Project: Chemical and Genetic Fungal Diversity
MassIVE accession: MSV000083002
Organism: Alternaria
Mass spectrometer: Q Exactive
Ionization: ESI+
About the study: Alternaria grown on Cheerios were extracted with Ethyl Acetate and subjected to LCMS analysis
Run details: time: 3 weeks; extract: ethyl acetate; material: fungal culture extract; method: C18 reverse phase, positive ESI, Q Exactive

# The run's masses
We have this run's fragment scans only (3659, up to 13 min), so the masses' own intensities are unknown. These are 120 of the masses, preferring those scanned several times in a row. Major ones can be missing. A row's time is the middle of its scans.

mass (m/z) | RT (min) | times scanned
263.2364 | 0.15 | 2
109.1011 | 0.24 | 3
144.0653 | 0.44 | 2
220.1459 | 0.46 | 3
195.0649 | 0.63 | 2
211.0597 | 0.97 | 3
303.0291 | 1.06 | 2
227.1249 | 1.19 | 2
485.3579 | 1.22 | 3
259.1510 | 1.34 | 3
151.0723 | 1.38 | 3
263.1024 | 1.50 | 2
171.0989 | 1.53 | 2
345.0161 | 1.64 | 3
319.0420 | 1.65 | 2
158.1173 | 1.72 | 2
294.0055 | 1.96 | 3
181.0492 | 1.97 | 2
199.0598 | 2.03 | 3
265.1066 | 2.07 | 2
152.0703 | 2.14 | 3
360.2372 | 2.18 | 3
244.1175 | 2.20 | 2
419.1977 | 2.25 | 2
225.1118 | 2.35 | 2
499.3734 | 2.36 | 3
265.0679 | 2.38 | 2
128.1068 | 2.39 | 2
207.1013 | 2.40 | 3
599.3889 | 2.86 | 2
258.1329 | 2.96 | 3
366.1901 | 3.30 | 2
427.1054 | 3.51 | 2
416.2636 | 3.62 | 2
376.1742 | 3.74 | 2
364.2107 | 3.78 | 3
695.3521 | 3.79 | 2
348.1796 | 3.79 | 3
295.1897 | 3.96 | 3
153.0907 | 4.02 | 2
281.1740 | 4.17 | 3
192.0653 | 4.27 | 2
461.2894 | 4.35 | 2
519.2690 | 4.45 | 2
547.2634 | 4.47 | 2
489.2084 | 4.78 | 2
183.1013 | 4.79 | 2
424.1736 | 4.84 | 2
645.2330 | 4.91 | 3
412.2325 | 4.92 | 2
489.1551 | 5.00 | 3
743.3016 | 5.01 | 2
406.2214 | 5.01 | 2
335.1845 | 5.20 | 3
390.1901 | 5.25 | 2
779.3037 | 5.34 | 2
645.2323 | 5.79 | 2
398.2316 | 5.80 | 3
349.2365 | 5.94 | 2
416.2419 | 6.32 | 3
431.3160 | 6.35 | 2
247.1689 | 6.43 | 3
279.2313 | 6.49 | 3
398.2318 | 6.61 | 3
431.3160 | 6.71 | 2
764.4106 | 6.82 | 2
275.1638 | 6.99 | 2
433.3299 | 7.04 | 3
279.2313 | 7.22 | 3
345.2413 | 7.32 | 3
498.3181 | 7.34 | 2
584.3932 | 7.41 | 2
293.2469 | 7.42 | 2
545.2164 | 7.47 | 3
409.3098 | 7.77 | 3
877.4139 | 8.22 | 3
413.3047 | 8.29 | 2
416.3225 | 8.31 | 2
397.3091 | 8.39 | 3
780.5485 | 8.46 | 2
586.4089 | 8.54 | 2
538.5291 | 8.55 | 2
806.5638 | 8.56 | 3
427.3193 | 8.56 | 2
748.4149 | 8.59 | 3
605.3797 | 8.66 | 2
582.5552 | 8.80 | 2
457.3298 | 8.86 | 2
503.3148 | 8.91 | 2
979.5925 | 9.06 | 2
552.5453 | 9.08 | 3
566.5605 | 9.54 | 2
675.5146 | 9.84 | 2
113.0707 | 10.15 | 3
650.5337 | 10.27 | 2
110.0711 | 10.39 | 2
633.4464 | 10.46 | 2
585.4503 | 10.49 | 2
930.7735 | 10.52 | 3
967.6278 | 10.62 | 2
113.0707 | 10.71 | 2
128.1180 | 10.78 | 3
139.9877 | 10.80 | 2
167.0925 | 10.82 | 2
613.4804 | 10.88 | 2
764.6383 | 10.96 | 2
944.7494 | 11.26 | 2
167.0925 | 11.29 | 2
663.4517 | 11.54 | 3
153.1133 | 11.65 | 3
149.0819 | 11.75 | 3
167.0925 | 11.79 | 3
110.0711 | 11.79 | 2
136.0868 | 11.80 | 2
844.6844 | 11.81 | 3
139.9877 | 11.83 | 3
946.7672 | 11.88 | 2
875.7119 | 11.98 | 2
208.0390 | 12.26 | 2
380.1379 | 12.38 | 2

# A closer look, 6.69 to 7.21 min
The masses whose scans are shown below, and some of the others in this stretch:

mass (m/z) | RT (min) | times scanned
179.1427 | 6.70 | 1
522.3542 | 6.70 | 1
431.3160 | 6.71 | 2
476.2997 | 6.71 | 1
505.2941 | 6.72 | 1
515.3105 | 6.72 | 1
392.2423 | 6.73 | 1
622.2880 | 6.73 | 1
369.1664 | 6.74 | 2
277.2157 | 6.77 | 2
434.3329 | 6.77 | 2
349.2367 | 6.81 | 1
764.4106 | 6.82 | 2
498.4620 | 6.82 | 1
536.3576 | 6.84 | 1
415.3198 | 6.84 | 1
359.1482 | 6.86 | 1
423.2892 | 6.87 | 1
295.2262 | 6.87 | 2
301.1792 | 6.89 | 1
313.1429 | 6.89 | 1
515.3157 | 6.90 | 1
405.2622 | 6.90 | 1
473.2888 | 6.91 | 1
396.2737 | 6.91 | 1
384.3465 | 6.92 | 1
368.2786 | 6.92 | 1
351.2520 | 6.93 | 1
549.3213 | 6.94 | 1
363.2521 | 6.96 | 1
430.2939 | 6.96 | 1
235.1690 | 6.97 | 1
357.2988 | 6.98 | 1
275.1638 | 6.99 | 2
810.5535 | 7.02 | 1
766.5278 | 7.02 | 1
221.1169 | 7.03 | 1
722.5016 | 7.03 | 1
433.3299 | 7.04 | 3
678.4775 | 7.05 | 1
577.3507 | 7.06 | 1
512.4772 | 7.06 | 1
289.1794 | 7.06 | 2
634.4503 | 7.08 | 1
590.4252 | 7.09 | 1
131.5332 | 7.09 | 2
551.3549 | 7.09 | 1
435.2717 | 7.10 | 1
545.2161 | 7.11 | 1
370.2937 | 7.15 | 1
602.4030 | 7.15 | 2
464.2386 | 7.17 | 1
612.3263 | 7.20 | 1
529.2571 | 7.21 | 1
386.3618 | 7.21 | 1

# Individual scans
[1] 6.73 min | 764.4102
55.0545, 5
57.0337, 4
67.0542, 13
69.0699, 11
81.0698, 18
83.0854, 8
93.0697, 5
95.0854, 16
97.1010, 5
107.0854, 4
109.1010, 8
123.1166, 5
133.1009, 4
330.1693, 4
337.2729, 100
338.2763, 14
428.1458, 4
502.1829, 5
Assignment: Low-mass fragments fit 109.1010 C8H13+, 97.1010 C7H13+, 95.0854 C7H11+, 93.0697 C7H9+, 83.0854 C6H11+, 81.0698 C6H9+, 69.0699 C5H9+, 67.0542 C5H7+, 55.0545 C4H7+.

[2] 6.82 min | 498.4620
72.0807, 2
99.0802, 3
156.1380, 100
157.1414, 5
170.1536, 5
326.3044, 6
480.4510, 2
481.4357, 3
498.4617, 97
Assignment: Ion C29H60N3O3+, likely [M+H]+ of C29H59N3O3; structure open. (p = 0.73).
Annotated peaks:
  m/z 156.1380 C9H18NO+
  m/z 170.1536 C10H20NO+
  m/z 326.3044 C20H40NO2+
  m/z 498.4617 C29H60N3O3+ (precursor)

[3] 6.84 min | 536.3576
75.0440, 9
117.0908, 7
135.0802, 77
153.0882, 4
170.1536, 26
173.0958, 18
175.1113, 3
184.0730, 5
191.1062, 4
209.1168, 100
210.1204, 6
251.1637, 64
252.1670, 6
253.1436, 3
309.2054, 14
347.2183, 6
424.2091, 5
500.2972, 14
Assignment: Ion formula C30H50NO7+; adduct and structure open. (p = 0.97). Likely class: Benzene and substituted derivatives.
Annotated peaks:
  m/z 75.0440 C3H7O2+
  m/z 117.0908 C6H13O2+
  m/z 135.0802 C9H11O+
  m/z 170.1536 C10H20NO+
  m/z 173.0958 C12H13O+
  m/z 191.1062 C12H15O2+
  m/z 209.1168 C12H17O3+
  m/z 251.1637 C15H23O3+
  m/z 309.2054 C18H29O4+

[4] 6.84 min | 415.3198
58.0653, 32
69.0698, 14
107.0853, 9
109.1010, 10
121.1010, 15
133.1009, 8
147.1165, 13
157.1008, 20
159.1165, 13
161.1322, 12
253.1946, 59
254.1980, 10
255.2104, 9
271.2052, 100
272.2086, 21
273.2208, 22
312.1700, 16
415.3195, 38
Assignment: Ion C27H43O3+, likely [M+H]+ of C27H42O3; structure open. (p = 0.94). Likely class: Prenol lipids.
Chance of each structure for C27H42O3 [M+H]+:
  0.33 diosgenin, CC1CCC2(OC1)OC1CC3C4CC=C5CC(O)CCC5(C)C4CCC3(C)C1C2C
  0.07 CC1CCC2(OC1)OC1CC3C4CC(O)C5CC=CCC5(C)C4CCC3(C)C1C2C
  0.05 CC1CCC2(OC1)OC1CC3C4CC=C5CC(O)CCC5(C)C4CCC3C1(C)C2C
  0.03 CC1CCC2(OC1)OC1CC3C4CC5OC56CCCCC6(C)C4CCC3(C)C1C2C
  0.52 other
Annotated peaks:
  m/z 69.0698 C5H9+
  m/z 107.0853 C8H11+
  m/z 109.1010 C8H13+
  m/z 121.1010 C9H13+
  m/z 147.1165 C11H15+
  m/z 157.1008 C12H13+
  m/z 159.1165 C12H15+
  m/z 161.1322 C12H17+
  m/z 253.1946 C19H25+
  m/z 255.2104 C19H27+
  m/z 271.2052 C19H27O+
  m/z 273.2208 C19H29O+
  m/z 415.3195 C27H43O3+ (precursor)

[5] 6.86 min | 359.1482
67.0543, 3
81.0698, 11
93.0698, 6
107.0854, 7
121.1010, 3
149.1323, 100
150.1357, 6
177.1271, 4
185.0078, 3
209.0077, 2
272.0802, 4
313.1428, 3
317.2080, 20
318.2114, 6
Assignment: Ion formula C20H23O6+; adduct and structure open. (p = 0.99).
Annotated peaks:
  m/z 81.0698 C6H9+
  m/z 93.0698 C7H9+
  m/z 107.0854 C8H11+
  m/z 149.1323 C11H17+

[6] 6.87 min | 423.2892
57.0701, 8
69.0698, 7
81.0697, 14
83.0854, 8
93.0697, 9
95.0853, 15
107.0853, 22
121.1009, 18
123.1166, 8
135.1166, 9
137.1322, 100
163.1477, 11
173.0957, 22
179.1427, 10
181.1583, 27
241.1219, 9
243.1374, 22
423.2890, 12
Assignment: Best ion formula, uncertain: C28H39O3+. (p = 0.81).
Annotated peaks:
  m/z 57.0701 C4H9+
  m/z 69.0698 C5H9+
  m/z 81.0697 C6H9+
  m/z 83.0854 C6H11+
  m/z 93.0697 C7H9+
  m/z 95.0853 C7H11+
  m/z 107.0853 C8H11+
  m/z 121.1009 C9H13+
  m/z 123.1166 C9H15+
  m/z 135.1166 C10H15+
  m/z 137.1322 C10H17+
  m/z 163.1477 C12H19+
  m/z 173.0957 C12H13O+
  m/z 179.1427 C12H19O+
  m/z 181.1583 C12H21O+
  m/z 241.1219 C16H17O2+
  m/z 243.1374 C16H19O2+
  m/z 423.2890 C28H39O3+ (precursor)

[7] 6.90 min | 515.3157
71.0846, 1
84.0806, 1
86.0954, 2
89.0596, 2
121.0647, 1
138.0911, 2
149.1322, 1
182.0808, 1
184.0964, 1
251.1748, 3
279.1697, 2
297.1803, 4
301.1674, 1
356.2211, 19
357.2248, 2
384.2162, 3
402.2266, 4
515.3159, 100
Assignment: Low-mass fragments fit 138.0911 C8H12NO+, 89.0596 C4H9O2+, 84.0806 C5H10N+.

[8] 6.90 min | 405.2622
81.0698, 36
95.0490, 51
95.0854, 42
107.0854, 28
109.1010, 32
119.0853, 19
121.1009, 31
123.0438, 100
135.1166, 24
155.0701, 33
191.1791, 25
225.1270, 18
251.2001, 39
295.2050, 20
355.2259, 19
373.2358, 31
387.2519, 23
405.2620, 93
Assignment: Ion C24H37O5+, likely [M+H]+ of C24H36O5; structure open. (p = 0.80). Likely class: Prenol lipids.
Annotated peaks:
  m/z 81.0698 C6H9+
  m/z 95.0490 C6H7O+
  m/z 95.0854 C7H11+
  m/z 107.0854 C8H11+
  m/z 109.1010 C8H13+
  m/z 119.0853 C9H11+
  m/z 121.1009 C9H13+
  m/z 123.0438 C7H7O2+
  m/z 135.1166 C10H15+
  m/z 155.0701 C8H11O3+
  m/z 191.1791 C14H23+
  m/z 251.2001 C16H27O2+
  m/z 295.2050 C21H27O+
  m/z 355.2259 C23H31O3+
  m/z 373.2358 C23H33O4+ loss of CH4O
  m/z 387.2519 C24H35O4+ loss of H2O
  m/z 405.2620 C24H37O5+ (precursor)

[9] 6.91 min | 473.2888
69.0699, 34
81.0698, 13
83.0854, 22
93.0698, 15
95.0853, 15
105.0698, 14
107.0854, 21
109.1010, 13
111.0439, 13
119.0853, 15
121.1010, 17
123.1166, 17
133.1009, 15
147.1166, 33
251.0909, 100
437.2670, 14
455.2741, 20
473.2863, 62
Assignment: Ion formula C28H41O6+; adduct and structure open. (p = 0.99).
Chance of each structure for C28H40O6 [M+H]+:
  0.19 Macrocarpal E, CC(C)CC(c1c(O)c(C=O)c(O)c(C=O)c1O)C1CCC(C)C2=CC(C(C)(C)O)CCC21C
  0.10 CC(C)CC(=O)c1c(O)c(C=O)c(O)c(CC2(C)CC3C(C2)C(C)(O)CCC2C3C2(C)C)c1O
  0.06 CC(C)CC(=O)c1c(O)c(C=O)c(O)c(CC2(C)CCC3C2=CC(C(C)(C)O)CCC3C)c1O
  0.06 C=C1CCC(Cc2c(O)c(C=O)c(O)c(C(=O)CC(C)C)c2O)C2(C)CCC(C(C)(C)O)CC12
  0.04 CC(C)CC(=O)c1c(O)c(C=O)c(O)c(CC2(C)CCC3C2C2C(CCC3(C)O)C2(C)C)c1O
  0.55 other
Annotated peaks:
  m/z 69.0699 C5H9+
  m/z 81.0698 C6H9+
  m/z 83.0854 C6H11+
  m/z 93.0698 C7H9+
  m/z 95.0853 C7H11+
  m/z 105.0698 C8H9+
  m/z 107.0854 C8H11+
  m/z 109.1010 C8H13+
  m/z 111.0439 C6H7O2+
  m/z 119.0853 C9H11+
  m/z 121.1010 C9H13+
  m/z 123.1166 C9H15+
  m/z 147.1166 C11H15+
  m/z 251.0909 C13H15O5+
  m/z 437.2670 C28H37O4+ loss of 2 H2O
  m/z 473.2863 C28H41O6+ (precursor)

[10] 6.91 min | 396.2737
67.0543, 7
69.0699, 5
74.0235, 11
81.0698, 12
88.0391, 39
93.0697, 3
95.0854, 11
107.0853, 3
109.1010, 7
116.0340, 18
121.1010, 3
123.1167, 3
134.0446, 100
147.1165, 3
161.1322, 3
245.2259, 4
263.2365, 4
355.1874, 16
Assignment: Ion C22H38NO5+, likely [M+H]+ of C22H37NO5; structure open. (p = 0.98).
Annotated peaks:
  m/z 67.0543 C5H7+
  m/z 69.0699 C5H9+
  m/z 74.0235 C2H4NO2+
  m/z 81.0698 C6H9+
  m/z 88.0391 C3H6NO2+
  m/z 95.0854 C7H11+
  m/z 109.1010 C8H13+
  m/z 116.0340 C4H6NO3+
  m/z 134.0446 C4H8NO4+
  m/z 263.2365 C18H31O+

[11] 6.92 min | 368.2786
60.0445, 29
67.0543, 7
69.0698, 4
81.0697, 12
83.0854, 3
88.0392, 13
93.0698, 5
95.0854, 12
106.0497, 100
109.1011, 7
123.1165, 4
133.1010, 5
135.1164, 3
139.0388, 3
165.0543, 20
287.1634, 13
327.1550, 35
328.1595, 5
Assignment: Ion formula C21H38NO4+; adduct and structure open. (p = 1.00). Likely class: Carboxylic acids and derivatives.
Annotated peaks:
  m/z 60.0445 C2H6NO+
  m/z 67.0543 C5H7+
  m/z 81.0697 C6H9+
  m/z 88.0392 C3H6NO2+
  m/z 93.0698 C7H9+
  m/z 95.0854 C7H11+
  m/z 106.0497 C3H8NO3+
  m/z 109.1011 C8H13+
  m/z 165.0543 C9H9O3+

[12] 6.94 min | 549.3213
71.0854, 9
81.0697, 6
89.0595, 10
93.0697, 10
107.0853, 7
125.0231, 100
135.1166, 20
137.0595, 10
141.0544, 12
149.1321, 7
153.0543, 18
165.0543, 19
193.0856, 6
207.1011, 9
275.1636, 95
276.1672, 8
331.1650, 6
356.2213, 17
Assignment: Possibly a dimer of the ion at 275.1636. Low-mass fragments fit 153.0543 C8H9O3+, 149.1321 C11H17+, 141.0544 C7H9O3+, 137.0595 C8H9O2+, 135.1166 C10H15+, 125.0231 C6H5O3+, 107.0853 C8H11+, 93.0697 C7H9+, 89.0595 C4H9O2+, 81.0697 C6H9+, 71.0854 C5H11+.

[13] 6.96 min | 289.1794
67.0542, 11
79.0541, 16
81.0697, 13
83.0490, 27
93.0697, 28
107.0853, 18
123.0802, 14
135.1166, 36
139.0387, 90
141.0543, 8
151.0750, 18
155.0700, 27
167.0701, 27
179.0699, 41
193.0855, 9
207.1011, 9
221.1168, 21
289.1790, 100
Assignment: Ion formula C18H25O3+; adduct and structure open. (p = 1.00).
Annotated peaks:
  m/z 67.0542 C5H7+
  m/z 79.0541 C6H7+
  m/z 81.0697 C6H9+
  m/z 83.0490 C5H7O+
  m/z 93.0697 C7H9+
  m/z 107.0853 C8H11+
  m/z 123.0802 C8H11O+
  m/z 135.1166 C10H15+
  m/z 139.0387 C7H7O3+
  m/z 141.0543 C7H9O3+
  m/z 151.0750 C9H11O2+
  m/z 155.0700 C8H11O3+
  m/z 167.0701 C9H11O3+
  m/z 179.0699 C10H11O3+
  m/z 193.0855 C11H13O3+ loss of C7H12
  m/z 207.1011 C12H15O3+ loss of C6H10
  m/z 221.1168 C13H17O3+ loss of C5H8
  m/z 289.1790 C18H25O3+ (precursor)

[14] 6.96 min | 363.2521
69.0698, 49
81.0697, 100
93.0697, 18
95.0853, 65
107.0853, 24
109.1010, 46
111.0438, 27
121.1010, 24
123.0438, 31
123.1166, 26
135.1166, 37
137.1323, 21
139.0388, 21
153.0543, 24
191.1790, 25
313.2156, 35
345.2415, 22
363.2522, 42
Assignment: Ion formula C22H35O4+; adduct and structure open. (p = 1.00). Likely class: Prenol lipids.
Annotated peaks:
  m/z 69.0698 C5H9+
  m/z 81.0697 C6H9+
  m/z 93.0697 C7H9+
  m/z 95.0853 C7H11+
  m/z 107.0853 C8H11+
  m/z 109.1010 C8H13+
  m/z 111.0438 C6H7O2+
  m/z 121.1010 C9H13+
  m/z 123.0438 C7H7O2+
  m/z 123.1166 C9H15+
  m/z 135.1166 C10H15+
  m/z 137.1323 C10H17+
  m/z 139.0388 C7H7O3+
  m/z 153.0543 C8H9O3+
  m/z 191.1790 C14H23+
  m/z 313.2156 C21H29O2+
  m/z 345.2415 C22H33O3+ loss of H2O
  m/z 363.2522 C22H35O4+ (precursor)

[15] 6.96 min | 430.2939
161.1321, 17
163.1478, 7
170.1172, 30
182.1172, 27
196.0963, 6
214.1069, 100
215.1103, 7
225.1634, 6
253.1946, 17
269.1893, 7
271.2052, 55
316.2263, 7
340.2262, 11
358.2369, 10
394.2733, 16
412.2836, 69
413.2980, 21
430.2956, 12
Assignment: C26H39NO4, [M+H]+: CCC(C)c1c(O)c(C(=O)C2C3C(C)CC(C)CC3C=CC2C2(C)OC2C)c(O)n1C or an isomer (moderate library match).
Annotated peaks:
  m/z 161.1321 C12H17+
  m/z 163.1478 C12H19+
  m/z 170.1172 C9H16NO2+
  m/z 182.1172 C10H16NO2+
  m/z 196.0963 C10H14NO3+
  m/z 214.1069 C10H16NO4+
  m/z 225.1634 C17H21+
  m/z 316.2263 C20H30NO2+
  m/z 340.2262 C22H30NO2+ loss of C4H10O2
  m/z 358.2369 C22H32NO3+ loss of C4H8O
  m/z 394.2733 C26H36NO2+ loss of 2 H2O
  m/z 412.2836 C26H38NO3+ loss of H2O
  m/z 430.2956 C26H40NO4+ (precursor)

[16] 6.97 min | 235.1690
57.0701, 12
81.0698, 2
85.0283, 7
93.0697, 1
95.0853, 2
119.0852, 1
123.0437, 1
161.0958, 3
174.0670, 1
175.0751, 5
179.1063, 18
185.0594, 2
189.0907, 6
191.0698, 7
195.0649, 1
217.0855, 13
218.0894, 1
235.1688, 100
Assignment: Ion C15H23O2+, likely [M+H]+ of C15H22O2; structure open. (p = 0.95).
Chance of each structure for C15H22O2 [M+H]+:
  0.38 3,5-Ditert-butyl-4-hydroxybenzaldehyde, CC(C)(C)c1cc(C=O)cc(C(C)(C)C)c1O
  0.19 3,5-Di-tert-butylsalicylaldehyde, CC(C)(C)c1cc(C=O)c(O)c(C(C)(C)C)c1
  0.04 3,5-Di-tert-butylbenzoic acid, CC(C)(C)c1cc(C(=O)O)cc(C(C)(C)C)c1
  0.39 other
Annotated peaks:
  m/z 57.0701 C4H9+
  m/z 81.0698 C6H9+
  m/z 85.0283 C4H5O2+
  m/z 93.0697 C7H9+
  m/z 95.0853 C7H11+
  m/z 119.0852 C9H11+
  m/z 123.0437 C7H7O2+
  m/z 161.0958 C11H13O+ loss of C4H10O
  m/z 179.1063 C11H15O2+ loss of C4H8
  m/z 235.1688 C15H23O2+ (precursor)

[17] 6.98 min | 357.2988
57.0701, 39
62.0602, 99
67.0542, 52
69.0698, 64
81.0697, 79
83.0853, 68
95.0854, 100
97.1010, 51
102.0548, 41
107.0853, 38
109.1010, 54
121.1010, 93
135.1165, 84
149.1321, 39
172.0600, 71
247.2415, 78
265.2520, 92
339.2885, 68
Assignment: Ion C21H41O4+, likely [M+H]+ of C21H40O4; structure open. (p = 0.94).
Annotated peaks:
  m/z 57.0701 C4H9+
  m/z 67.0542 C5H7+
  m/z 69.0698 C5H9+
  m/z 81.0697 C6H9+
  m/z 83.0853 C6H11+
  m/z 95.0854 C7H11+
  m/z 97.1010 C7H13+
  m/z 107.0853 C8H11+
  m/z 109.1010 C8H13+
  m/z 121.1010 C9H13+
  m/z 135.1165 C10H15+
  m/z 149.1321 C11H17+
  m/z 247.2415 C18H31+
  m/z 265.2520 C18H33O+ loss of C3H8O3
  m/z 339.2885 C21H39O3+ loss of H2O

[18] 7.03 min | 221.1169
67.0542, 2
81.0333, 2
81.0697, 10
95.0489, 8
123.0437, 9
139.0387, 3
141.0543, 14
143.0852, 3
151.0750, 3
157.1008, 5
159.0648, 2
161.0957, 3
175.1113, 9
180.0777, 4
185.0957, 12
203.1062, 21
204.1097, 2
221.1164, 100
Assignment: Ion formula C13H17O3+; adduct and structure open. (p = 1.00).
Annotated peaks:
  m/z 67.0542 C5H7+
  m/z 81.0333 C5H5O+
  m/z 81.0697 C6H9+
  m/z 95.0489 C6H7O+
  m/z 123.0437 C7H7O2+ loss of C6H10O
  m/z 139.0387 C7H7O3+ loss of C6H10
  m/z 141.0543 C7H9O3+ loss of C6H8
  m/z 143.0852 C11H11+ loss of C2H6O3
  m/z 151.0750 C9H11O2+ loss of C4H6O
  m/z 157.1008 C12H13+ loss of CH2O2 + H2O
  m/z 161.0957 C11H13O+ loss of C2H4O2
  m/z 175.1113 C12H15O+ loss of CH2O2
  m/z 180.0777 C10H12O3+•
  m/z 185.0957 C13H13O+ loss of 2 H2O
  m/z 203.1062 C13H15O2+ loss of H2O
  m/z 221.1164 C13H17O3+ (precursor)

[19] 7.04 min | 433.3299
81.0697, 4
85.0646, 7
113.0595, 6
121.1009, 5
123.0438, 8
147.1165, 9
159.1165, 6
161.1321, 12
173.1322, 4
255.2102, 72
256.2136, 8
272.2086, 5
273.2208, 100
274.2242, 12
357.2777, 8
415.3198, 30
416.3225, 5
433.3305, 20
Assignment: [M+H]+ of C27H44O4; a weak lead is Barbourgenin, CC1C2C(CC3C4CCC5CC(O)CCC5(C)C4CCC32C)OC12CCC(CO)CO2 or something close to it. (p = 0.50).
Annotated peaks:
  m/z 85.0646 C5H9O+
  m/z 113.0595 C6H9O2+
  m/z 121.1009 C9H13+
  m/z 123.0438 C7H7O2+
  m/z 147.1165 C11H15+
  m/z 159.1165 C12H15+
  m/z 161.1321 C12H17+
  m/z 173.1322 C13H17+
  m/z 255.2102 C19H27+
  m/z 273.2208 C19H29O+
  m/z 357.2777 C24H37O2+ loss of C3H8O2
  m/z 415.3198 C27H43O3+ loss of H2O
  m/z 433.3305 C27H45O4+ (precursor)

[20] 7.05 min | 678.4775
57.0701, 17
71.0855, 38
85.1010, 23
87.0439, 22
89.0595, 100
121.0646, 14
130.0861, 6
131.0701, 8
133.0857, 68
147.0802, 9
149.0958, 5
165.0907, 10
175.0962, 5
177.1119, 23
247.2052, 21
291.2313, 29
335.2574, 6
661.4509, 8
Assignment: Ion formula C35H68NO11+; adduct and structure open. (p = 0.99).
Annotated peaks:
  m/z 57.0701 C4H9+
  m/z 71.0855 C5H11+
  m/z 85.1010 C6H13+
  m/z 87.0439 C4H7O2+
  m/z 89.0595 C4H9O2+
  m/z 121.0646 C8H9O+
  m/z 131.0701 C6H11O3+
  m/z 147.0802 C10H11O+
  m/z 149.0958 C10H13O+
  m/z 165.0907 C10H13O2+
  m/z 175.0962 C8H15O4+
  m/z 177.1119 C8H17O4+
  m/z 247.2052 C17H27O+
  m/z 291.2313 C19H31O2+
  m/z 335.2574 C21H35O3+
  m/z 661.4509 C35H65O11+ loss of NH3

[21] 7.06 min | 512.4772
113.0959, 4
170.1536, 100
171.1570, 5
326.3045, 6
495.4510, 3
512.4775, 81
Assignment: Best ion formula, uncertain: C30H62N3O3+. (p = 0.67).
Annotated peaks:
  m/z 113.0959 C7H13O+
  m/z 170.1536 C10H20NO+
  m/z 326.3045 C20H40NO2+
  m/z 512.4775 C30H62N3O3+ (precursor)

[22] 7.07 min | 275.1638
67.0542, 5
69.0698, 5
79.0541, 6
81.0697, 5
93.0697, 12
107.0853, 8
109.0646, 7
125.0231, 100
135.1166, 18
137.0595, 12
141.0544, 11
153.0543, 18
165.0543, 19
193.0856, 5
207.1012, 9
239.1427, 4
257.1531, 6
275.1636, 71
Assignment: Ion formula C17H23O3+; adduct and structure open. (p = 1.00).
Annotated peaks:
  m/z 67.0542 C5H7+
  m/z 69.0698 C5H9+
  m/z 79.0541 C6H7+
  m/z 81.0697 C6H9+
  m/z 93.0697 C7H9+
  m/z 107.0853 C8H11+
  m/z 109.0646 C7H9O+
  m/z 125.0231 C6H5O3+
  m/z 135.1166 C10H15+
  m/z 137.0595 C8H9O2+
  m/z 141.0544 C7H9O3+
  m/z 153.0543 C8H9O3+
  m/z 165.0543 C9H9O3+
  m/z 193.0856 C11H13O3+ loss of C6H10
  m/z 207.1012 C12H15O3+ loss of C5H8
  m/z 239.1427 C17H19O+ loss of 2 H2O
  m/z 257.1531 C17H21O2+ loss of H2O
  m/z 275.1636 C17H23O3+ (precursor)

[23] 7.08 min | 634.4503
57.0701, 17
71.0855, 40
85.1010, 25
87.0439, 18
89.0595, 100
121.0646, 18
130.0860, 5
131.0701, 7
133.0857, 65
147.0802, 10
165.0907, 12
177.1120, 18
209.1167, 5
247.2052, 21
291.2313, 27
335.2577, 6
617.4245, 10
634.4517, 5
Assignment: Ion formula C33H64NO10+; adduct and structure open. (p = 1.00).
Annotated peaks:
  m/z 57.0701 C4H9+
  m/z 71.0855 C5H11+
  m/z 85.1010 C6H13+
  m/z 87.0439 C4H7O2+
  m/z 89.0595 C4H9O2+
  m/z 121.0646 C8H9O+
  m/z 131.0701 C6H11O3+
  m/z 147.0802 C10H11O+
  m/z 165.0907 C10H13O2+
  m/z 177.1120 C8H17O4+
  m/z 209.1167 C12H17O3+
  m/z 247.2052 C17H27O+
  m/z 291.2313 C19H31O2+
  m/z 335.2577 C21H35O3+
  m/z 617.4245 C33H61O10+ loss of NH3
  m/z 634.4517 C33H64NO10+ (precursor)

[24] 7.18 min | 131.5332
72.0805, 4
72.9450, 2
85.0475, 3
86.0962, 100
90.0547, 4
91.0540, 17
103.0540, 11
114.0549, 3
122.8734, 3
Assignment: Not annotated.

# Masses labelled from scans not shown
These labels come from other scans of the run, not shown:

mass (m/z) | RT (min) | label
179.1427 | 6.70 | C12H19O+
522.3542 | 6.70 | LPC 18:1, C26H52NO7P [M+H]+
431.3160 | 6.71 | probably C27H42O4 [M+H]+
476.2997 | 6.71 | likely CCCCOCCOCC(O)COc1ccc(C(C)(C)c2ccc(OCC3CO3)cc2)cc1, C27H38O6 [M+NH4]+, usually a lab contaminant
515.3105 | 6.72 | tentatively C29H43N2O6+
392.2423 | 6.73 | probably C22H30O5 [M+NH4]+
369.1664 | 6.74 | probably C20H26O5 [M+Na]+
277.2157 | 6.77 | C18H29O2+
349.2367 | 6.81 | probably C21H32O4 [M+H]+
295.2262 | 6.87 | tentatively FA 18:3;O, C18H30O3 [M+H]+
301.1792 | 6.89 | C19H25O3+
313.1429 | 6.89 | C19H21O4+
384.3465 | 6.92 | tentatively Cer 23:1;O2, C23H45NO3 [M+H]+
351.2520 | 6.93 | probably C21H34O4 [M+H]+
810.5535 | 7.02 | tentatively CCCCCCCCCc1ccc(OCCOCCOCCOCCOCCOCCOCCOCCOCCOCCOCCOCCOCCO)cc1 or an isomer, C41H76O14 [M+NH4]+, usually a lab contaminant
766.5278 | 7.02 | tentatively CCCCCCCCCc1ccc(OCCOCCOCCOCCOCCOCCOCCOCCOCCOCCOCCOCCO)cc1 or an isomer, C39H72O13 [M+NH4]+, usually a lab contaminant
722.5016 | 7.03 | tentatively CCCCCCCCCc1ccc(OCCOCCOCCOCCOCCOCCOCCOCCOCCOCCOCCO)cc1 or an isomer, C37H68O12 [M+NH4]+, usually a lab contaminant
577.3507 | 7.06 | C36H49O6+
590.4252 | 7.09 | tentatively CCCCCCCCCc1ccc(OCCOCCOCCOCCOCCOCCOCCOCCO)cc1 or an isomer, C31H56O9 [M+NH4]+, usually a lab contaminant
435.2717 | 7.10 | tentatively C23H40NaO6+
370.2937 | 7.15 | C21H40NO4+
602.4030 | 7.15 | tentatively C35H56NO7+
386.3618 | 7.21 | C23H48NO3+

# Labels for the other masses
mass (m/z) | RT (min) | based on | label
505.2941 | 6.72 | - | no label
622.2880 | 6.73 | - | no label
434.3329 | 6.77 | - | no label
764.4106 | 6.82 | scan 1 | no label
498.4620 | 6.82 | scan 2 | probably C29H59N3O3 [M+H]+
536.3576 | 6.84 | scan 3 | C30H50NO7+
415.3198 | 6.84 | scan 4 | probably C27H42O3 [M+H]+
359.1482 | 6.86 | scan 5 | C20H23O6+
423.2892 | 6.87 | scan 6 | tentatively C28H39O3+
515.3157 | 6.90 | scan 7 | no label
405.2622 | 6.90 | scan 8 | probably C24H36O5 [M+H]+
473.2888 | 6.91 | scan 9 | C28H41O6+
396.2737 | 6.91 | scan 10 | probably C22H37NO5 [M+H]+
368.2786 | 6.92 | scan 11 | C21H38NO4+
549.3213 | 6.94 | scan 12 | no label
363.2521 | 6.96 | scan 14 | C22H35O4+
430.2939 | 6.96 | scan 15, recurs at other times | tentatively CCC(C)c1c(O)c(C(=O)C2C3C(C)CC(C)CC3C=CC2C2(C)OC2C)c(O)n1C or an isomer, C26H39NO4 [M+H]+ (perhaps background, or a peak's tail)
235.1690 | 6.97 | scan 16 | probably C15H22O2 [M+H]+
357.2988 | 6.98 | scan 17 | probably C21H40O4 [M+H]+
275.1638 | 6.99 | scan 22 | C17H23O3+
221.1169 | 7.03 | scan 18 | C13H17O3+
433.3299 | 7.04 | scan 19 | tentatively Barbourgenin or an isomer, C27H44O4 [M+H]+
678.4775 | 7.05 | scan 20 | C35H68NO11+
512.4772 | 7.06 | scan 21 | tentatively C30H62N3O3+
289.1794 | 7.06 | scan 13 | C18H25O3+
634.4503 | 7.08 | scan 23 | C33H64NO10+
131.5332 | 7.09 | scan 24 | no label
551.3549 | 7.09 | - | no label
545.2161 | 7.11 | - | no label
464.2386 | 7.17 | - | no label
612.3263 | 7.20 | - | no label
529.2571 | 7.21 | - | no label